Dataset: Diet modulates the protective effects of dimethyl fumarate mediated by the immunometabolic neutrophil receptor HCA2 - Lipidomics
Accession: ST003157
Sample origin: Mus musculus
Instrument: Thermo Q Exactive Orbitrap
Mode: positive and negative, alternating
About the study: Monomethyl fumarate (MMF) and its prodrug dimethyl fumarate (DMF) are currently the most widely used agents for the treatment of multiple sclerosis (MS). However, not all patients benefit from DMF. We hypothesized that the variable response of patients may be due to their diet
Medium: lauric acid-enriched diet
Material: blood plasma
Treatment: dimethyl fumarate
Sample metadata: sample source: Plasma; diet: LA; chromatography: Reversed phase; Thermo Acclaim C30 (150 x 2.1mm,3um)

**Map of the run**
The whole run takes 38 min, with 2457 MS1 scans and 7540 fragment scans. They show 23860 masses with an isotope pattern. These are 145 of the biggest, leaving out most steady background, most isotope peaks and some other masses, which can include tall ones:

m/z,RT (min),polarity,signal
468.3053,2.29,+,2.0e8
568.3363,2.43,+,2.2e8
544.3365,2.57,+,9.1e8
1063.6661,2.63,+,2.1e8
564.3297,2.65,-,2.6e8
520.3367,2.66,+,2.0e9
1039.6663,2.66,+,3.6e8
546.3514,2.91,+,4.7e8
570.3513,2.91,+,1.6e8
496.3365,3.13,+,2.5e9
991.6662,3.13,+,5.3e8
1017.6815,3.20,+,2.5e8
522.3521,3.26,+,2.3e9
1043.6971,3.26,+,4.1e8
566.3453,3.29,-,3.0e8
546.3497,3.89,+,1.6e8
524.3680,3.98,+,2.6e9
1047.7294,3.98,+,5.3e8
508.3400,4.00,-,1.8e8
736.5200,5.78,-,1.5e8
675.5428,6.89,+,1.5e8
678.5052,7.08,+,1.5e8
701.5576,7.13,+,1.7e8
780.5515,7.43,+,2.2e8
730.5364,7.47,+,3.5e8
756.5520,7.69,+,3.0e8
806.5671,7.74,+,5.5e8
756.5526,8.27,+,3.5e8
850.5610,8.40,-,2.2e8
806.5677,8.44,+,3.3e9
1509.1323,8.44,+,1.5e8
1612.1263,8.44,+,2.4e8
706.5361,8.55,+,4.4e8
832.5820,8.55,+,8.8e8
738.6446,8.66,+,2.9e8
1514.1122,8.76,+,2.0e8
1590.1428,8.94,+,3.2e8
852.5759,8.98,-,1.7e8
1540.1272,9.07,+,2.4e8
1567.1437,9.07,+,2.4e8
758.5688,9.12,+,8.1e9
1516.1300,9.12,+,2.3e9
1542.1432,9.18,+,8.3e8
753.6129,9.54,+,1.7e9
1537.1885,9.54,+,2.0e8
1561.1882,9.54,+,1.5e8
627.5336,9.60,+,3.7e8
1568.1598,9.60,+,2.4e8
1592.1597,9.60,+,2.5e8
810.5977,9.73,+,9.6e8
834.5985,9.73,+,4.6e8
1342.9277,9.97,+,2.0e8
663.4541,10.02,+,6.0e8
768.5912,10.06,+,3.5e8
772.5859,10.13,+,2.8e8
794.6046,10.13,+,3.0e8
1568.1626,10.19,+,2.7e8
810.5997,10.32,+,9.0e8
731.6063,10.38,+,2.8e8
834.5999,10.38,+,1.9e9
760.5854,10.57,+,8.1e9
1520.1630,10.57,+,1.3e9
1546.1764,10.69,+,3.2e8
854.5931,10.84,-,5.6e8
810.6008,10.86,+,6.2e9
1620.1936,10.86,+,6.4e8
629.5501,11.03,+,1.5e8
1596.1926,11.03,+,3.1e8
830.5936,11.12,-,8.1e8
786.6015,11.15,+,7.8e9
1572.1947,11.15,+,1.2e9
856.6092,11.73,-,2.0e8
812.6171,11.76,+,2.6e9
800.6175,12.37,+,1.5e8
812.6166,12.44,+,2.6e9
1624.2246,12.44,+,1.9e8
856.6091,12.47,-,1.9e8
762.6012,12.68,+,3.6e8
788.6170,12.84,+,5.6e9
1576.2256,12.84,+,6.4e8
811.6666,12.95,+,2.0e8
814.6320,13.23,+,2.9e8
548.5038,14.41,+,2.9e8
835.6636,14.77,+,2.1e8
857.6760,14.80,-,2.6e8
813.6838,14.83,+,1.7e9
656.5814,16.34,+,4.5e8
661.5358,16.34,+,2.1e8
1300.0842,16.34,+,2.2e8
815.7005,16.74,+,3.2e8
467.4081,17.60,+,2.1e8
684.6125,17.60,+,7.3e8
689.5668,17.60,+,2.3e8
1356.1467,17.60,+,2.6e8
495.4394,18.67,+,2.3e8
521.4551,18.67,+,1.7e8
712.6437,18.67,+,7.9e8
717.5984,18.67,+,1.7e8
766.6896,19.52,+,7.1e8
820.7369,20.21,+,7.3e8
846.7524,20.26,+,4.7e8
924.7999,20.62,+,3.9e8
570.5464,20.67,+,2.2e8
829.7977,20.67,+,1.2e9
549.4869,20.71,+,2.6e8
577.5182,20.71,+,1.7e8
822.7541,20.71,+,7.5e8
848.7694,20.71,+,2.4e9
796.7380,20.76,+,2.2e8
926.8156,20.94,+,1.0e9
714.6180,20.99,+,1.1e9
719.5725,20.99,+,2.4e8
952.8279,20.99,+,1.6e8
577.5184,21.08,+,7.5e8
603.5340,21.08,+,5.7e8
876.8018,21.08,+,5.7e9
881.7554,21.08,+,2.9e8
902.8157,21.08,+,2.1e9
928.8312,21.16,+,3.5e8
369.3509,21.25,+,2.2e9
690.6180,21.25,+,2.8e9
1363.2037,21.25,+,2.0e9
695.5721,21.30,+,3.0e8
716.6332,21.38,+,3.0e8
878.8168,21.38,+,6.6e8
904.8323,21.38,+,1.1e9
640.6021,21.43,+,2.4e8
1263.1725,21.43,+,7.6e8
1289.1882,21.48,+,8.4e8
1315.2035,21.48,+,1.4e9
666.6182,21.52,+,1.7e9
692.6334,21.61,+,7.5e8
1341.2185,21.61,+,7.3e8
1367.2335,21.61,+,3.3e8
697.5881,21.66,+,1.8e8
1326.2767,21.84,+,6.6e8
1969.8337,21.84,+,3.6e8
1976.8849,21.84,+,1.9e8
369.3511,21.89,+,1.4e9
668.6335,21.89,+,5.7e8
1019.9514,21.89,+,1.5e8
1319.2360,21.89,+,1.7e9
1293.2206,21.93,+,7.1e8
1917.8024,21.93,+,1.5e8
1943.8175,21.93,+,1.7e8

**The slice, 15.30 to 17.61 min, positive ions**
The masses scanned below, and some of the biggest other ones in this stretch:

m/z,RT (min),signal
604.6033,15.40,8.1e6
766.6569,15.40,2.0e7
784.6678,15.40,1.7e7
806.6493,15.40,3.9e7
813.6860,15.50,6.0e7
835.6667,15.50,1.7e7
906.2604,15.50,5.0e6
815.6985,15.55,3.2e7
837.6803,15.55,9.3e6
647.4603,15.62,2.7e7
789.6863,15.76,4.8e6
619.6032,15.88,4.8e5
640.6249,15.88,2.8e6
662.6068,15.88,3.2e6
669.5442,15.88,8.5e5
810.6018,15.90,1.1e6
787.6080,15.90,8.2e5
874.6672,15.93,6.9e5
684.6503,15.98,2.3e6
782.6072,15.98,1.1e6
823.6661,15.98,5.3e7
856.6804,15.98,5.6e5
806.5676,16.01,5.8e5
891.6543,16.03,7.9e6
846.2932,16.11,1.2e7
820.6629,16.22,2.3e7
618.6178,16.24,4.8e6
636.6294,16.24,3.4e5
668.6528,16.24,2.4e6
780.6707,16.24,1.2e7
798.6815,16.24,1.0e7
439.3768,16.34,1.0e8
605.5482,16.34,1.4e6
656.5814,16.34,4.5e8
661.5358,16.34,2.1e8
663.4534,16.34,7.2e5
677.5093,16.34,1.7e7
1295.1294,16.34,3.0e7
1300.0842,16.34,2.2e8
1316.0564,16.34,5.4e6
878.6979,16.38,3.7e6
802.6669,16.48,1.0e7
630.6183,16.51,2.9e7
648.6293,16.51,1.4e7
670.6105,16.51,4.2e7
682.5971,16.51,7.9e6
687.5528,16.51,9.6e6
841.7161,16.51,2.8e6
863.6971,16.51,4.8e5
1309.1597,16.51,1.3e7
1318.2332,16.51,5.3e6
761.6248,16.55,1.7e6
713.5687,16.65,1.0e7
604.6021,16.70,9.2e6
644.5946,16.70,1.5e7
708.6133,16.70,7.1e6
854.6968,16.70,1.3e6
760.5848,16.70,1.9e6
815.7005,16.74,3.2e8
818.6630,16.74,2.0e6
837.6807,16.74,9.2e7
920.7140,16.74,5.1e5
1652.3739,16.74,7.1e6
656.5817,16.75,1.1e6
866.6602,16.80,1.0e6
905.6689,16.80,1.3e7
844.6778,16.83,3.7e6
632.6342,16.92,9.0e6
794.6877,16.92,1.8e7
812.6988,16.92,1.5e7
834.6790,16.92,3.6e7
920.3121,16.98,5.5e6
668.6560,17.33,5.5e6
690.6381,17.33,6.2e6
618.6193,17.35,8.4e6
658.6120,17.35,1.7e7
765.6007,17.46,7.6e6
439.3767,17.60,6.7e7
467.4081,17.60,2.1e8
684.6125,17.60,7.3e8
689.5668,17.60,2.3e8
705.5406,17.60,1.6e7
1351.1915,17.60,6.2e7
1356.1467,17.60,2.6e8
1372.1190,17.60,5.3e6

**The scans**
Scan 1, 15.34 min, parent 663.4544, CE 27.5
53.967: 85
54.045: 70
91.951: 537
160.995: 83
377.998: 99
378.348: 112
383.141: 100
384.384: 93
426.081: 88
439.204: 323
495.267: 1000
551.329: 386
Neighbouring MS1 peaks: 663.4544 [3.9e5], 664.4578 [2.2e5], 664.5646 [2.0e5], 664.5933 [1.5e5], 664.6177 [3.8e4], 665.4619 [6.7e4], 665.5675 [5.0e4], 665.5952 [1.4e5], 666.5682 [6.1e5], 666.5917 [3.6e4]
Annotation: [M+H]+ of C42H63O4P; probably Tris(2,4-di-tert-butylphenyl)phosphate, CC(C)(C)c1ccc(OP(=O)(Oc2ccc(C(C)(C)C)cc2C(C)(C)C)Oc2ccc(C(C)(C)C)cc2C(C)(C)C)c(C(C)(C)C)c1 or a near isomer. Estimated probability 0.84.
Candidates for C42H63O4P [M+H]+, with the chance of each:
Tris(2,4-di-tert-butylphenyl)phosphate, CC(C)(C)c1ccc(OP(=O)(Oc2ccc(C(C)(C)C)cc2C(C)(C)C)Oc2ccc(C(C)(C)C)cc2C(C)(C)C)c(C(C)(C)C)c1, p=0.37
tris(3,5-ditert-butylphenyl) phosphate, CC(C)(C)c1cc(OP(=O)(Oc2cc(C(C)(C)C)cc(C(C)(C)C)c2)Oc2cc(C(C)(C)C)cc(C(C)(C)C)c2)cc(C(C)(C)C)c1, p=0.04
other, p=0.59
Peak assignments:
383.141 C22H24O4P+
439.204 C26H32O4P+
495.267 C30H40O4P+
551.329 C34H48O4P+

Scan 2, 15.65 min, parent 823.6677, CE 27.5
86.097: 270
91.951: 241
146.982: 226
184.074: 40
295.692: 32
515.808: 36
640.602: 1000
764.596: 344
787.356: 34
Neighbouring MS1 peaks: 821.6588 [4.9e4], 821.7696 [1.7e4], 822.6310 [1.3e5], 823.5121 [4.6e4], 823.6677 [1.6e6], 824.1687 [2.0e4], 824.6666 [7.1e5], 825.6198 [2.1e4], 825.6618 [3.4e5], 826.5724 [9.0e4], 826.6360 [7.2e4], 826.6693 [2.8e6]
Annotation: Ion C46H93N2NaO6P+, likely [M+Na]+ of C46H93N2O6P; structure open. Estimated probability 0.86. Likely class: Sphingolipids. This scan alone may not settle the call.
Peak assignments:
86.097 C5H12N+
146.982 C2H5NaO4P+
764.596 C43H84NNaO6P+ loss of C3H9N

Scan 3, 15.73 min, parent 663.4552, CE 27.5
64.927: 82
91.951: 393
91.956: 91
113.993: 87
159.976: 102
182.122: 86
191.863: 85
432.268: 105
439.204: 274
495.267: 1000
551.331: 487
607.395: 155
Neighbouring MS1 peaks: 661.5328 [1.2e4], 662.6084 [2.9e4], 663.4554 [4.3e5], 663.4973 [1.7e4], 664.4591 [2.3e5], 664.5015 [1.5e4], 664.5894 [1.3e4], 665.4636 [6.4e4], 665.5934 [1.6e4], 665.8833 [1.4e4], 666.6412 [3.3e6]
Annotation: [M+H]+ of C42H63O4P; probably Tris(2,4-di-tert-butylphenyl)phosphate, CC(C)(C)c1ccc(OP(=O)(Oc2ccc(C(C)(C)C)cc2C(C)(C)C)Oc2ccc(C(C)(C)C)cc2C(C)(C)C)c(C(C)(C)C)c1 or a near isomer. Estimated probability 0.84.
Candidates for C42H63O4P [M+H]+, with the chance of each:
Tris(2,4-di-tert-butylphenyl)phosphate, CC(C)(C)c1ccc(OP(=O)(Oc2ccc(C(C)(C)C)cc2C(C)(C)C)Oc2ccc(C(C)(C)C)cc2C(C)(C)C)c(C(C)(C)C)c1, p=0.37
tris(3,5-ditert-butylphenyl) phosphate, CC(C)(C)c1cc(OP(=O)(Oc2cc(C(C)(C)C)cc(C(C)(C)C)c2)Oc2cc(C(C)(C)C)cc(C(C)(C)C)c2)cc(C(C)(C)C)c1, p=0.04
other, p=0.59
Peak assignments:
439.204 C26H32O4P+
495.267 C30H40O4P+
551.331 C34H48O4P+
607.395 C38H56O4P+ loss of C4H8

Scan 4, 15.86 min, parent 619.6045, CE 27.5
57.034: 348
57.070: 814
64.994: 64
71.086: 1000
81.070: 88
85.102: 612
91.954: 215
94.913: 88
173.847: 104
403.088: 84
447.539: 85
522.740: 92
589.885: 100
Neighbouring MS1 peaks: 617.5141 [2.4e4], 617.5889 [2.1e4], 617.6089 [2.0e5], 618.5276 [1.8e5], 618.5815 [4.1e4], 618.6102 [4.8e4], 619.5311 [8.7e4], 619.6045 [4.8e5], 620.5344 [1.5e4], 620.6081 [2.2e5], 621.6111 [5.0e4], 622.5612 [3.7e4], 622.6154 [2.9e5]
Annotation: Small ions: 85.102 C6H13+, 81.070 C6H9+, 71.086 C5H11+, 57.070 C4H9+, 57.034 C3H5O+. Formula candidates: C41H79O3+ 0.40. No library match.

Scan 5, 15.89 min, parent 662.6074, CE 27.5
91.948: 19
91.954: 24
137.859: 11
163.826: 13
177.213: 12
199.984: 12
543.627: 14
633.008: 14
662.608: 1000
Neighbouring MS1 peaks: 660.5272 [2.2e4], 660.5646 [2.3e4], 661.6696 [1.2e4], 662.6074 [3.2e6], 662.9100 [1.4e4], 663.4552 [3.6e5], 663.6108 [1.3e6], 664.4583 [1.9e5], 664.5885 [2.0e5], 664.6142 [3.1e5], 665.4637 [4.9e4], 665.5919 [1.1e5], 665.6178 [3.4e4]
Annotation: Composition C40H81NNaO4+; not identified further. This ion alone may not settle the call.

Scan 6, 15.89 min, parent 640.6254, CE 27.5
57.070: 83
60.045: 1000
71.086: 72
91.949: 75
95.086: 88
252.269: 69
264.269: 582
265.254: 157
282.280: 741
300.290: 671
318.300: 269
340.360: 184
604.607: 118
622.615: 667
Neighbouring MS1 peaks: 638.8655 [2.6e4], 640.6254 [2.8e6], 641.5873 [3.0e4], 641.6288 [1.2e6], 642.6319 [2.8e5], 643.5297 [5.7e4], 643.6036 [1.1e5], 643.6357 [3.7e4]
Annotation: A weak lead: Cer 40:0;O3, C40H81NO4, [M+H]+. Estimated probability 0.61.
Peak assignments:
57.070 C4H9+
60.045 C2H6NO+
71.086 C5H11+
95.086 C7H11+
252.269 C17H34N+
264.269 C18H34N+
265.254 C18H33O+
282.280 C18H36NO+
300.290 C18H38NO2+
318.300 C18H40NO3+
340.360 C22H46NO+
604.607 C40H78NO2+ loss of 2 H2O
622.615 C40H80NO3+ loss of H2O

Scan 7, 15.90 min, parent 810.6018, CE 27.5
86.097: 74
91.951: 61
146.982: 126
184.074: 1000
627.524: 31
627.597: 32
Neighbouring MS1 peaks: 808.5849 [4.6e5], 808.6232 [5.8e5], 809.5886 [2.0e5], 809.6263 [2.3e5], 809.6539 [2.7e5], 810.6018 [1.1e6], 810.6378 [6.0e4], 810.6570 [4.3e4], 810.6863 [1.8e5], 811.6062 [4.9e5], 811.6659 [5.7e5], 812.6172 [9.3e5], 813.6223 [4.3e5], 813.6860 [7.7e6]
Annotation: Ion C46H85NO8P+, likely [M+H]+ of C46H84NO8P; structure open. Estimated probability 0.88. Likely class: Glycerophospholipids.
Peak assignments:
86.097 C5H12N+
184.074 C5H15NO4P+

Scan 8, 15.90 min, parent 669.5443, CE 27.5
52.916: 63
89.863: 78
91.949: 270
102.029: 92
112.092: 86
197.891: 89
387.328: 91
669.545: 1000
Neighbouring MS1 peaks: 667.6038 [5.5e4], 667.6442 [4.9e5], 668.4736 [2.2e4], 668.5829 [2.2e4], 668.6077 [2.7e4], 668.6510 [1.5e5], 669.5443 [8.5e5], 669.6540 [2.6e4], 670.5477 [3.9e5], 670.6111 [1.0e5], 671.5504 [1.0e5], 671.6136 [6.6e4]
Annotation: Reads as inorganic or metal-containing ion. Estimated probability 0.65.

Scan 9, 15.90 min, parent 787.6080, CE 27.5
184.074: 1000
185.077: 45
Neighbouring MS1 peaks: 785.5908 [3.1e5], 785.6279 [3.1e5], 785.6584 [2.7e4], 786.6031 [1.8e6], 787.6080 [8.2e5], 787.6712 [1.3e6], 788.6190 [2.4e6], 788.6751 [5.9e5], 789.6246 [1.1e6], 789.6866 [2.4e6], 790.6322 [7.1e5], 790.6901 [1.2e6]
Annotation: Composition C44H85NO8P+; not identified further. Estimated probability 0.92. Likely class: Glycerophospholipids. The selected precursor is its M+1 isotope peak. The spectrum may be mixed.

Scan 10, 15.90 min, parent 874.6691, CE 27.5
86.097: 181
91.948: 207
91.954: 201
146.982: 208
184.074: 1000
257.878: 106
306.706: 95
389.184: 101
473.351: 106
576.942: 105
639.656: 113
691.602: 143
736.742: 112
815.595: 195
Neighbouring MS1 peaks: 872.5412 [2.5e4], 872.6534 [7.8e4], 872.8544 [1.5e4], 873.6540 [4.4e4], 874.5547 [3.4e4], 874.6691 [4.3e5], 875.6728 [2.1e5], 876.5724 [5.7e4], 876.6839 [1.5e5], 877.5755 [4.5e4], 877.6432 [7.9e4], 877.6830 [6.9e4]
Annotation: Likely the lipid PC O-44:7 (C52H92NO7P, [M+H]+). This scan alone may not settle the call. Estimated probability 0.84.
Peak assignments:
86.097 C5H12N+
184.074 C5H15NO4P+
815.595 C49H84O7P+ loss of C3H9N

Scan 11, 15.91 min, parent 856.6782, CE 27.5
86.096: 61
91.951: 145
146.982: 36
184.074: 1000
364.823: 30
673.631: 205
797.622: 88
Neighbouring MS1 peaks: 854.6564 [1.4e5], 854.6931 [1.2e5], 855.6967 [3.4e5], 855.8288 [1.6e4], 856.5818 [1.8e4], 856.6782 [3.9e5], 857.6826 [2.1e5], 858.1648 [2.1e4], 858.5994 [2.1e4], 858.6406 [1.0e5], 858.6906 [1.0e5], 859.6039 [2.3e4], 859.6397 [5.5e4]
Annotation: Ion C49H95NO8P+, likely [M+H]+ of C49H94NO8P; structure open. Estimated probability 0.77.
Peak assignments:
86.096 C5H12N+
184.074 C5H15NO4P+

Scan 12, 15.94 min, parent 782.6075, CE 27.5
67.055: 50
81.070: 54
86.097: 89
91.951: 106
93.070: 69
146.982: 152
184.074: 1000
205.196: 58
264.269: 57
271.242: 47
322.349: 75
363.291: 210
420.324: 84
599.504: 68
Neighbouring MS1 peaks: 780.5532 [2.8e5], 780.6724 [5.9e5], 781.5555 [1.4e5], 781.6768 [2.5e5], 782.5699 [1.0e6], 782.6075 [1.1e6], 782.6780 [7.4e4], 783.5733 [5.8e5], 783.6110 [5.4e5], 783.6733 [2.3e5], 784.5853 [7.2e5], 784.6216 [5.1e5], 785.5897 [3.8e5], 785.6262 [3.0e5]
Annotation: Ion formula probably C45H85NO7P+. Estimated probability 0.57.
Peak assignments:
67.055 C5H7+
81.070 C6H9+
86.097 C5H12N+
93.070 C7H9+
184.074 C5H15NO4P+
205.196 C15H25+
264.269 C18H34N+
271.242 C20H31+
322.349 C22H44N+
363.291 C23H39O3+
599.504 C39H67O4+

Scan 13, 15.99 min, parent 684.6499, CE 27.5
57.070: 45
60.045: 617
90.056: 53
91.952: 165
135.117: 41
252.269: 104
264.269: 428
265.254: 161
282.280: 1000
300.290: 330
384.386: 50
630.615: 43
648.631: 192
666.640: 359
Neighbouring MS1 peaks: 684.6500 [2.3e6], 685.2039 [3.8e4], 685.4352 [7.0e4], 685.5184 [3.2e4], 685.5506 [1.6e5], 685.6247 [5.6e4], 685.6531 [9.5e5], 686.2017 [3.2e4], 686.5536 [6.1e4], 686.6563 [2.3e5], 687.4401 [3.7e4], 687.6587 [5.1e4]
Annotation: Composition C42H86NO5+; not identified further. Estimated probability 1.00.
Peak assignments:
57.070 C4H9+
60.045 C2H6NO+
90.056 C3H8NO2+
135.117 C10H15+
252.269 C17H34N+
264.269 C18H34N+
265.254 C18H33O+
282.280 C18H36NO+
300.290 C18H38NO2+
384.386 C24H50NO2+
630.615 C42H80NO2+ loss of 3 H2O
648.631 C42H82NO3+ loss of 2 H2O
666.640 C42H84NO4+ loss of H2O

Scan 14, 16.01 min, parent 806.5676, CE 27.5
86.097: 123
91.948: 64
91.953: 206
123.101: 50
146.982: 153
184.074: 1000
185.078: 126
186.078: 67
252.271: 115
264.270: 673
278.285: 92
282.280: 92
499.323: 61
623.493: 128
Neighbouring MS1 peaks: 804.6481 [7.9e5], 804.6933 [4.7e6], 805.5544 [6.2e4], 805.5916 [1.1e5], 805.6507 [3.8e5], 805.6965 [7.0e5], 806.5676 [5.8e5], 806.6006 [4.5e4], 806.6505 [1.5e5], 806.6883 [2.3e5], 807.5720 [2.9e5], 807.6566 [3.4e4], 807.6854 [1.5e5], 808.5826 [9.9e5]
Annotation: Ion C46H81NO8P+, likely [M+H]+ of C46H80NO8P; structure open. Estimated probability 0.91. Likely class: Glycerophospholipids.
Peak assignments:
86.097 C5H12N+
184.074 C5H15NO4P+
252.271 C17H34N+
264.270 C18H34N+
278.285 C19H36N+
282.280 C18H36NO+

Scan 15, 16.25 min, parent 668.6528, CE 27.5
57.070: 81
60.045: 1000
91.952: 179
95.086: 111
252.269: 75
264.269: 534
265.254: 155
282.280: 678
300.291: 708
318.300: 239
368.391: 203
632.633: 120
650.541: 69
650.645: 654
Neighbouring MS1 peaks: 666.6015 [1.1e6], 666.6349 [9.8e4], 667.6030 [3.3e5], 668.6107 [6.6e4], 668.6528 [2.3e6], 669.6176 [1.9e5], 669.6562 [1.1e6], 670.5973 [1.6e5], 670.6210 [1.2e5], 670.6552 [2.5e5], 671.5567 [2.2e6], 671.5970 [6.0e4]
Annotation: Ion C42H86NO4+, likely [M+H]+ of C42H85NO4; structure open. Estimated probability 0.95. Likely class: Sphingolipids.
Peak assignments:
57.070 C4H9+
60.045 C2H6NO+
95.086 C7H11+
252.269 C17H34N+
264.269 C18H34N+
265.254 C18H33O+
282.280 C18H36NO+
300.291 C18H38NO2+
318.300 C18H40NO3+
368.391 C24H50NO+
632.633 C42H82NO2+ loss of 2 H2O
650.645 C42H84NO3+ loss of H2O

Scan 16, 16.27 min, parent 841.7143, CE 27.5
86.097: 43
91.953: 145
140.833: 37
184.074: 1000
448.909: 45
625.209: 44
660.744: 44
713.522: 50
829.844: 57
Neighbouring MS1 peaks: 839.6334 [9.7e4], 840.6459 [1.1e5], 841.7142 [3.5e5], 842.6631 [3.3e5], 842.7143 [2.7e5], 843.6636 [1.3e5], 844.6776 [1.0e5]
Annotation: sphingomyelin; SM 44:2;O2; C49H97N2O6P; [M+H]+.
Peak assignments:
86.097 C5H12N+
184.074 C5H15NO4P+
660.744 C46H94N+

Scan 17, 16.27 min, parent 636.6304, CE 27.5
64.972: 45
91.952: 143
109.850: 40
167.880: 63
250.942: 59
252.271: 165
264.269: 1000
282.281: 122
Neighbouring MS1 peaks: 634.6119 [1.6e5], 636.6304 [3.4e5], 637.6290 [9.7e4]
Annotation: Cer 18:1;O2/23:0, C41H81NO3, [M+H]+; ceramide by its class-specific fragments.
Peak assignments:
252.271 C17H34N+
264.269 C18H34N+
282.281 C18H36NO+

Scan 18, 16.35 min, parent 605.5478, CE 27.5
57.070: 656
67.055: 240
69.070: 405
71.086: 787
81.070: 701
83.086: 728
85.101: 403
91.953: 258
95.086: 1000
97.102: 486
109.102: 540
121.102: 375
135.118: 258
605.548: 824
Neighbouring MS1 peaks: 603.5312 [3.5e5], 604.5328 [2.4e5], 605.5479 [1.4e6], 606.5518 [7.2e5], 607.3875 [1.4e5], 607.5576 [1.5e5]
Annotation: Ion C39H73O4+, likely [M+H-H2O]+ of C39H74O5; structure open. Estimated probability 0.93.
Peak assignments:
57.070 C4H9+
67.055 C5H7+
69.070 C5H9+
71.086 C5H11+
81.070 C6H9+
83.086 C6H11+
85.101 C6H13+
95.086 C7H11+
97.102 C7H13+
109.102 C8H13+
121.102 C9H13+
135.118 C10H15+
605.548 precursor

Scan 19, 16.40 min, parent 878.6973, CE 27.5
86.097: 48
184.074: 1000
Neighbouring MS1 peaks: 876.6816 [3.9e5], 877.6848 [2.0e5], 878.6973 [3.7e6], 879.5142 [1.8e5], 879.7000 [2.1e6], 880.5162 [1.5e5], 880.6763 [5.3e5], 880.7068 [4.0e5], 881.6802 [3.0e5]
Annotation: [M+H]+ of PC O-44:5, C52H96NO7P. Estimated probability 0.97.
Peak assignments:
86.097 C5H12N+
184.074 C5H15NO4P+

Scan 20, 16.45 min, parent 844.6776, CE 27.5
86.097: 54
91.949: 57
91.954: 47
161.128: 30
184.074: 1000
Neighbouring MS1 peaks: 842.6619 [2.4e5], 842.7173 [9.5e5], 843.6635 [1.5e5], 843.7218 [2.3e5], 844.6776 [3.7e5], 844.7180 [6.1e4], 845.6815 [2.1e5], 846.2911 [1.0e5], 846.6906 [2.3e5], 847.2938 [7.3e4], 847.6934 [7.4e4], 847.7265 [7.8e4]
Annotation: Level 3: PC 40:1 | C48H94NO8P | [M+H]+.
Peak assignments:
86.097 C5H12N+
184.074 C5H15NO4P+

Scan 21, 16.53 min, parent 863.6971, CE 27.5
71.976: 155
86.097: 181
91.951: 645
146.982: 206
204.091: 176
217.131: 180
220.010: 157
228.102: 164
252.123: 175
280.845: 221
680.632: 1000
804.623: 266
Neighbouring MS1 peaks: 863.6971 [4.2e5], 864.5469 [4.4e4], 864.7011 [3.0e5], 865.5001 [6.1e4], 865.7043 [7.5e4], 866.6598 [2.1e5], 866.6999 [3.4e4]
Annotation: This mass peaks at the same time as that of scan 16, and together they fit one molecule, C49H97N2O6P, as [M+H]+ there and [M+Na]+ here. A weak lead: SM 44:2;O2, C49H97N2O6P, [M+Na]+. This ion alone may not settle the call. Estimated probability 0.64.
Peak assignments:
86.097 C5H12N+
146.982 C2H5NaO4P+
217.131 C11H18N2NaO+
804.623 C46H88NNaO6P+ loss of C3H9N

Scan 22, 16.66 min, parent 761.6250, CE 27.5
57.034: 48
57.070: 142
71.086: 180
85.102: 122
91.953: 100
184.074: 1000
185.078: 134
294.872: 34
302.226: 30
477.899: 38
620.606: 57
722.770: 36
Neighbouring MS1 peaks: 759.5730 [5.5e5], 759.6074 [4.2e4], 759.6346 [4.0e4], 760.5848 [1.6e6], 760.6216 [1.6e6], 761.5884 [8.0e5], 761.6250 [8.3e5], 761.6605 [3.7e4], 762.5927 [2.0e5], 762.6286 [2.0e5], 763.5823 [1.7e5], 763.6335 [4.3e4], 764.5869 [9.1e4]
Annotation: Composition C43H87NO7P+; not identified further. Estimated probability 0.96. Likely class: Glycerophospholipids. The selected precursor is its M+1 isotope peak. The spectrum may be mixed.

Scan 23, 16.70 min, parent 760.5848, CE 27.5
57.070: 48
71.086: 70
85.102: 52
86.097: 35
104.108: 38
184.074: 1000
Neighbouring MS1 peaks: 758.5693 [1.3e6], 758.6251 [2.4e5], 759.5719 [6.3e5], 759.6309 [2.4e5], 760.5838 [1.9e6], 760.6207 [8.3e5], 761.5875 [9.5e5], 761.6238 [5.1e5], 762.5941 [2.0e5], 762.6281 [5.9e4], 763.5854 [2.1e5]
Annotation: Fragments are those of a phosphatidylcholine. Mass fits PC 34:1, C42H82NO8P, as [M+H]+. Only the total of carbons and double bonds is known.
Peak assignments:
57.070 C4H9+
71.086 C5H11+
85.102 C6H13+
184.074 C5H15NO4P+

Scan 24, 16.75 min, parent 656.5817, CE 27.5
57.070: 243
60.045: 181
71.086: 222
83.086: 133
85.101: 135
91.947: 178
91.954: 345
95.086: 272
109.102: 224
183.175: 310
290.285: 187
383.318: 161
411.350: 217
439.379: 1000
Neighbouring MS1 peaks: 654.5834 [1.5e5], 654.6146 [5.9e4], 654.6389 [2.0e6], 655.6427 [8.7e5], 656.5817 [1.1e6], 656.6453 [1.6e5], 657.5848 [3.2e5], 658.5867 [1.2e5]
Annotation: Composition C39H78NO6+; not identified further. Estimated probability 0.98. Likely class: Glycerolipids.
Peak assignments:
57.070 C4H9+
71.086 C5H11+
83.086 C6H11+
85.101 C6H13+
95.086 C7H11+
109.102 C8H13+
183.175 C12H23O+
290.285 C20H36N+
383.318 C23H43O4+
411.350 C25H47O4+
439.379 C27H51O4+

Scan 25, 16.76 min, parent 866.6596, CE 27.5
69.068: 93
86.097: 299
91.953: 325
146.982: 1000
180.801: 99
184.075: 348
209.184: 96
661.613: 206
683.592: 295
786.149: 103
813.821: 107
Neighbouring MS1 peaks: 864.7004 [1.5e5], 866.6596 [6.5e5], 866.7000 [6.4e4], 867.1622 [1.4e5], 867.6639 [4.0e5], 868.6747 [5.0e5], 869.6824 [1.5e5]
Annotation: This mass peaks at the same time as that of scan 20, and together they fit one molecule, C48H94NO8P, as [M+H]+ there and [M+Na]+ here. [M+Na]+ of PC 40:1, C48H94NO8P. Estimated probability 0.93.
Peak assignments:
86.097 C5H12N+
146.982 C2H5NaO4P+

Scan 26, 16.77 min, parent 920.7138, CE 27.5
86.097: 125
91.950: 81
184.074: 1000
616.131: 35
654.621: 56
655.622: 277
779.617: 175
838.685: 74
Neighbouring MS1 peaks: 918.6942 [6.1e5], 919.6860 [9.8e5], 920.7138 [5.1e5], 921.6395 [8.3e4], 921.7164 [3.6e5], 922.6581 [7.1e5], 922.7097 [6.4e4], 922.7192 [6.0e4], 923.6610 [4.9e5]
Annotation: [M+H]+ of PC 46:5, C54H98NO8P (rule-based lipid annotation).
Peak assignments:
86.097 C5H12N+
184.074 C5H15NO4P+
654.621 C44H80NO2+
838.685 C53H93NO4P+

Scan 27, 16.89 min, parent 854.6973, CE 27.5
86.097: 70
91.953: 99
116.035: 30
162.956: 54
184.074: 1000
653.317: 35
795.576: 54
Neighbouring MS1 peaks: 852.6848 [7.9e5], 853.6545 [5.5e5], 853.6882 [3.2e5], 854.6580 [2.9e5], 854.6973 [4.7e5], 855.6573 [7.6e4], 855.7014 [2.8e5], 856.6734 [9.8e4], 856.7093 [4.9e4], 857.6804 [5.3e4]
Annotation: Lipid: PC O-42:3 (C50H96NO7P, [M+H]+). Sum composition; the individual chains are not resolved.
Peak assignments:
86.097 C5H12N+
184.074 C5H15NO4P+

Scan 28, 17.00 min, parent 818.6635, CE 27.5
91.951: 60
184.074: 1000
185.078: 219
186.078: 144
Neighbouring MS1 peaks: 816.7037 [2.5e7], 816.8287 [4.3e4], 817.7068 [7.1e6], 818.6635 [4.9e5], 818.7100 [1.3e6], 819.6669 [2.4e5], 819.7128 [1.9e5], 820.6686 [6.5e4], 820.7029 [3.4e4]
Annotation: Ion C46H93NO8P+, likely [M+H]+ of C46H92NO8P; structure open. Estimated probability 0.99. Likely class: Glycerophospholipids.
Peak assignments:
184.074 C5H15NO4P+

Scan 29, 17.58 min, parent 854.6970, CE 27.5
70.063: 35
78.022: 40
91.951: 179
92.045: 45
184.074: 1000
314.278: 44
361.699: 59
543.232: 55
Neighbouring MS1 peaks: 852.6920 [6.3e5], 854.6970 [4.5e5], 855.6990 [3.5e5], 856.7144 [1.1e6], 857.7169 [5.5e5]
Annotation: Level 3: PC O-42:3 | C50H96NO7P | [M+H]+. Sum composition; the individual chains are not resolved.
Peak assignments:
184.074 C5H15NO4P+

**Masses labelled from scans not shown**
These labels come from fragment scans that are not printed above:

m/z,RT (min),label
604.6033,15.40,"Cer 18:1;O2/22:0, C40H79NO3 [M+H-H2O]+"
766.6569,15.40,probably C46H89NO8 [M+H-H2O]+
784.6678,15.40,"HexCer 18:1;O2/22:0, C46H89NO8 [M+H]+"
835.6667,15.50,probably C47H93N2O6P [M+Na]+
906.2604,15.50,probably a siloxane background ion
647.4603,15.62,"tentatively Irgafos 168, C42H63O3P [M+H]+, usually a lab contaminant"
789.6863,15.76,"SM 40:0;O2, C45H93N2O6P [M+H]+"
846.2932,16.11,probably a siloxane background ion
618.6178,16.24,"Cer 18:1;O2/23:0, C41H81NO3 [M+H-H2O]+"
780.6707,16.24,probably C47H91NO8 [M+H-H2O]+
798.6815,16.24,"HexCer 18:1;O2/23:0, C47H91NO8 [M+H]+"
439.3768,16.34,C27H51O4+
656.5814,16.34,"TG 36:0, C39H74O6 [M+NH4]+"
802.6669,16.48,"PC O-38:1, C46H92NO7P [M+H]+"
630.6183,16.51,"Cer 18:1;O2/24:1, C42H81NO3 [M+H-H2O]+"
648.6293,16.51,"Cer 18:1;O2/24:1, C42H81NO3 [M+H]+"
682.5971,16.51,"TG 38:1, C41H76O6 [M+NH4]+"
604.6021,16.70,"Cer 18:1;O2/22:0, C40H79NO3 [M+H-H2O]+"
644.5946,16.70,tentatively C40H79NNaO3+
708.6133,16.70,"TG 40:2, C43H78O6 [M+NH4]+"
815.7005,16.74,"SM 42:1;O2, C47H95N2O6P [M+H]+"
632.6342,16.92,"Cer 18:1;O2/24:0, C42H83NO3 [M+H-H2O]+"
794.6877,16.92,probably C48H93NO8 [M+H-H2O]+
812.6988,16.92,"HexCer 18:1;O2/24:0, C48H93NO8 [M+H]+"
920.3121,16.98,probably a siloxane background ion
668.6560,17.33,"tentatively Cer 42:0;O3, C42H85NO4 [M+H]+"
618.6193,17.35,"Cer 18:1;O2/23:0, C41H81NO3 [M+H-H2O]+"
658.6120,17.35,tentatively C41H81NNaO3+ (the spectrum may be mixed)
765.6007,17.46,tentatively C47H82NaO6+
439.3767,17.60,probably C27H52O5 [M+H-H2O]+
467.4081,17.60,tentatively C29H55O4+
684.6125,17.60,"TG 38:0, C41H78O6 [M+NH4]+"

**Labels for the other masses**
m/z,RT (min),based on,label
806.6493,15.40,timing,probably [M+Na]+ of the molecule that gives 784.6678 (HexCer 18:1;O2/22:0)
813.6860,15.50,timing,probably [M+H]+ of the molecule that gives 835.6667 (C47H93N2O6P)
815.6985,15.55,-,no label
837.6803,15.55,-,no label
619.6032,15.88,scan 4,no label
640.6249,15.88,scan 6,"tentatively Cer 40:0;O3, C40H81NO4 [M+H]+"
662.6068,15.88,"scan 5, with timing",probably [M+Na]+ of the molecule that gives 640.6249 (tentatively Cer 40:0;O3)
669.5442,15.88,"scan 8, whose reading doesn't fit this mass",no label
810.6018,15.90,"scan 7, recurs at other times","probably C46H84NO8P [M+H]+ (perhaps background, or a peak's tail)"
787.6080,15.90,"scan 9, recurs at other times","perhaps an isotope peak of C44H85NO8P+ (perhaps background, or a peak's tail)"
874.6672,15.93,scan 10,"likely PC O-44:7, C52H92NO7P [M+H]+"
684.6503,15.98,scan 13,C42H86NO5+
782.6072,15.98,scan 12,tentatively C45H85NO7P+
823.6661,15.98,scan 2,probably C46H93N2O6P [M+Na]+
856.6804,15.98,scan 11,probably C49H94NO8P [M+H]+
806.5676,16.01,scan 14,probably C46H80NO8P [M+H]+
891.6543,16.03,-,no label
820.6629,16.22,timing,probably [M+Na]+ of the molecule that gives 798.6815 (HexCer 18:1;O2/23:0)
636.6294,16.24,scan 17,"Cer 18:1;O2/23:0, C41H81NO3 [M+H]+"
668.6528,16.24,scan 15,probably C42H85NO4 [M+H]+
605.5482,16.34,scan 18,probably C39H74O5 [M+H-H2O]+
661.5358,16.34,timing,probably [M+Na]+ of the molecule that gives 656.5814 (TG 36:0)
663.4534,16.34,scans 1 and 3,"likely Tris(2,4-di-tert-butylphenyl)phosphate or an isomer, C42H63O4P [M+H]+, usually a lab contaminant"
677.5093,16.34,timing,probably [M+K]+ of the molecule that gives 656.5814 (TG 36:0)
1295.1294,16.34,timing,probably [2M+NH4]+ of the molecule that gives 656.5814 (TG 36:0)
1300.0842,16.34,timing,probably [2M+Na]+ of the molecule that gives 656.5814 (TG 36:0)
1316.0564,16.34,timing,probably [2M+K]+ of the molecule that gives 656.5814 (TG 36:0)
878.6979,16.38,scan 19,"PC O-44:5, C52H96NO7P [M+H]+"
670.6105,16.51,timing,probably [M+Na]+ of the molecule that gives 648.6293 (Cer 18:1;O2/24:1)
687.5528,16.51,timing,probably [M+Na]+ of the molecule that gives 682.5971 (TG 38:1)
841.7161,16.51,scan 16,"SM 44:2;O2, C49H97N2O6P [M+H]+"
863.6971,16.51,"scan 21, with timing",probably [M+Na]+ of the molecule that gives 841.7161 (SM 44:2;O2)
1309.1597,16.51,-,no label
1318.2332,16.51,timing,probably [2M+Na]+ of the molecule that gives 648.6293 (Cer 18:1;O2/24:1)
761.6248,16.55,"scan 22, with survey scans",probably an isotope peak of 760.6213
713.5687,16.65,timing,probably [M+Na]+ of the molecule that gives 708.6133 (TG 40:2)
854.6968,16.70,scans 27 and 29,"PC O-42:3, C50H96NO7P [M+H]+"
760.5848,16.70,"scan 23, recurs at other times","PC 34:1, C42H82NO8P [M+H]+ (perhaps background, or a peak's tail)"
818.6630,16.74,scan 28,probably C46H92NO8P [M+H]+
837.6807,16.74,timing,probably [M+Na]+ of the molecule that gives 815.7005 (SM 42:1;O2)
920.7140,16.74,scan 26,"PC 46:5, C54H98NO8P [M+H]+"
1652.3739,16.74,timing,probably [2M+Na]+ of the molecule that gives 815.7005 (SM 42:1;O2)
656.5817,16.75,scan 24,C39H78NO6+
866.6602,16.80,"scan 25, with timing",probably [M+Na]+ of the molecule that gives 844.6778 (PC 40:1)
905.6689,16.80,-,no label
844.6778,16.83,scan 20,"PC 40:1, C48H94NO8P [M+H]+"
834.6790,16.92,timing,probably [M+Na]+ of the molecule that gives 812.6988 (HexCer 18:1;O2/24:0)
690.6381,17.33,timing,probably [M+Na]+ of the molecule that gives 668.6560 (tentatively Cer 42:0;O3)
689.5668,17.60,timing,probably [M+Na]+ of the molecule that gives 684.6125 (TG 38:0)
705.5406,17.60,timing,probably [M+K]+ of the molecule that gives 684.6125 (TG 38:0)
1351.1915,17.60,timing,probably [2M+NH4]+ of the molecule that gives 684.6125 (TG 38:0)
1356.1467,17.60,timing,probably [2M+Na]+ of the molecule that gives 684.6125 (TG 38:0)
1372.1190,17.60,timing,probably [2M+K]+ of the molecule that gives 684.6125 (TG 38:0)

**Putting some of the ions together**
- At 15.40 min, 2 masses probably come from one molecule, HexCer 18:1;O2/22:0 (C46H89NO8): 784.6678 [M+H]+ and 806.6493 [M+Na]+.
- At 15.50 min, 2 masses probably come from one molecule, C47H93N2O6P: 835.6667 [M+Na]+ and 813.6860 [M+H]+.
- At 15.88 min, 2 masses probably come from one molecule, tentatively Cer 40:0;O3 (C40H81NO4): 640.6249 [M+H]+ and 662.6068 [M+Na]+.
- At 16.24 min, 2 masses probably come from one molecule, HexCer 18:1;O2/23:0 (C47H91NO8): 798.6815 [M+H]+ and 820.6629 [M+Na]+.
- At 16.34 min, 6 masses probably come from one molecule, TG 36:0 (C39H74O6): 656.5814 [M+NH4]+, 661.5358 [M+Na]+, 677.5093 [M+K]+, 1300.0842 [2M+Na]+, 1295.1294 [2M+NH4]+ and 1316.0564 [2M+K]+.
- At 16.51 min, 2 masses probably come from one molecule, SM 44:2;O2 (C49H97N2O6P): 841.7161 [M+H]+ and 863.6971 [M+Na]+.
- At 16.51 min, 3 masses probably come from one molecule, Cer 18:1;O2/24:1 (C42H81NO3): 648.6293 [M+H]+, 670.6105 [M+Na]+ and 1318.2332 [2M+Na]+.
- At 16.51 min, 2 masses probably come from one molecule, TG 38:1 (C41H76O6): 682.5971 [M+NH4]+ and 687.5528 [M+Na]+.
- At 16.70 min, 2 masses probably come from one molecule, TG 40:2 (C43H78O6): 708.6133 [M+NH4]+ and 713.5687 [M+Na]+.
- At 16.74 min, 3 masses probably come from one molecule, SM 42:1;O2 (C47H95N2O6P): 815.7005 [M+H]+, 837.6807 [M+Na]+ and 1652.3739 [2M+Na]+.
- At 16.83 min, 2 masses probably come from one molecule, PC 40:1 (C48H94NO8P): 844.6778 [M+H]+ and 866.6602 [M+Na]+.
- At 16.92 min, 2 masses probably come from one molecule, HexCer 18:1;O2/24:0 (C48H93NO8): 812.6988 [M+H]+ and 834.6790 [M+Na]+.
- At 17.33 min, 2 masses probably come from one molecule, tentatively Cer 42:0;O3 (C42H85NO4): 668.6560 [M+H]+ and 690.6381 [M+Na]+.
- At 17.60 min, 6 masses probably come from one molecule, TG 38:0 (C41H78O6): 684.6125 [M+NH4]+, 689.5668 [M+Na]+, 705.5406 [M+K]+, 1356.1467 [2M+Na]+, 1351.1915 [2M+NH4]+ and 1372.1190 [2M+K]+.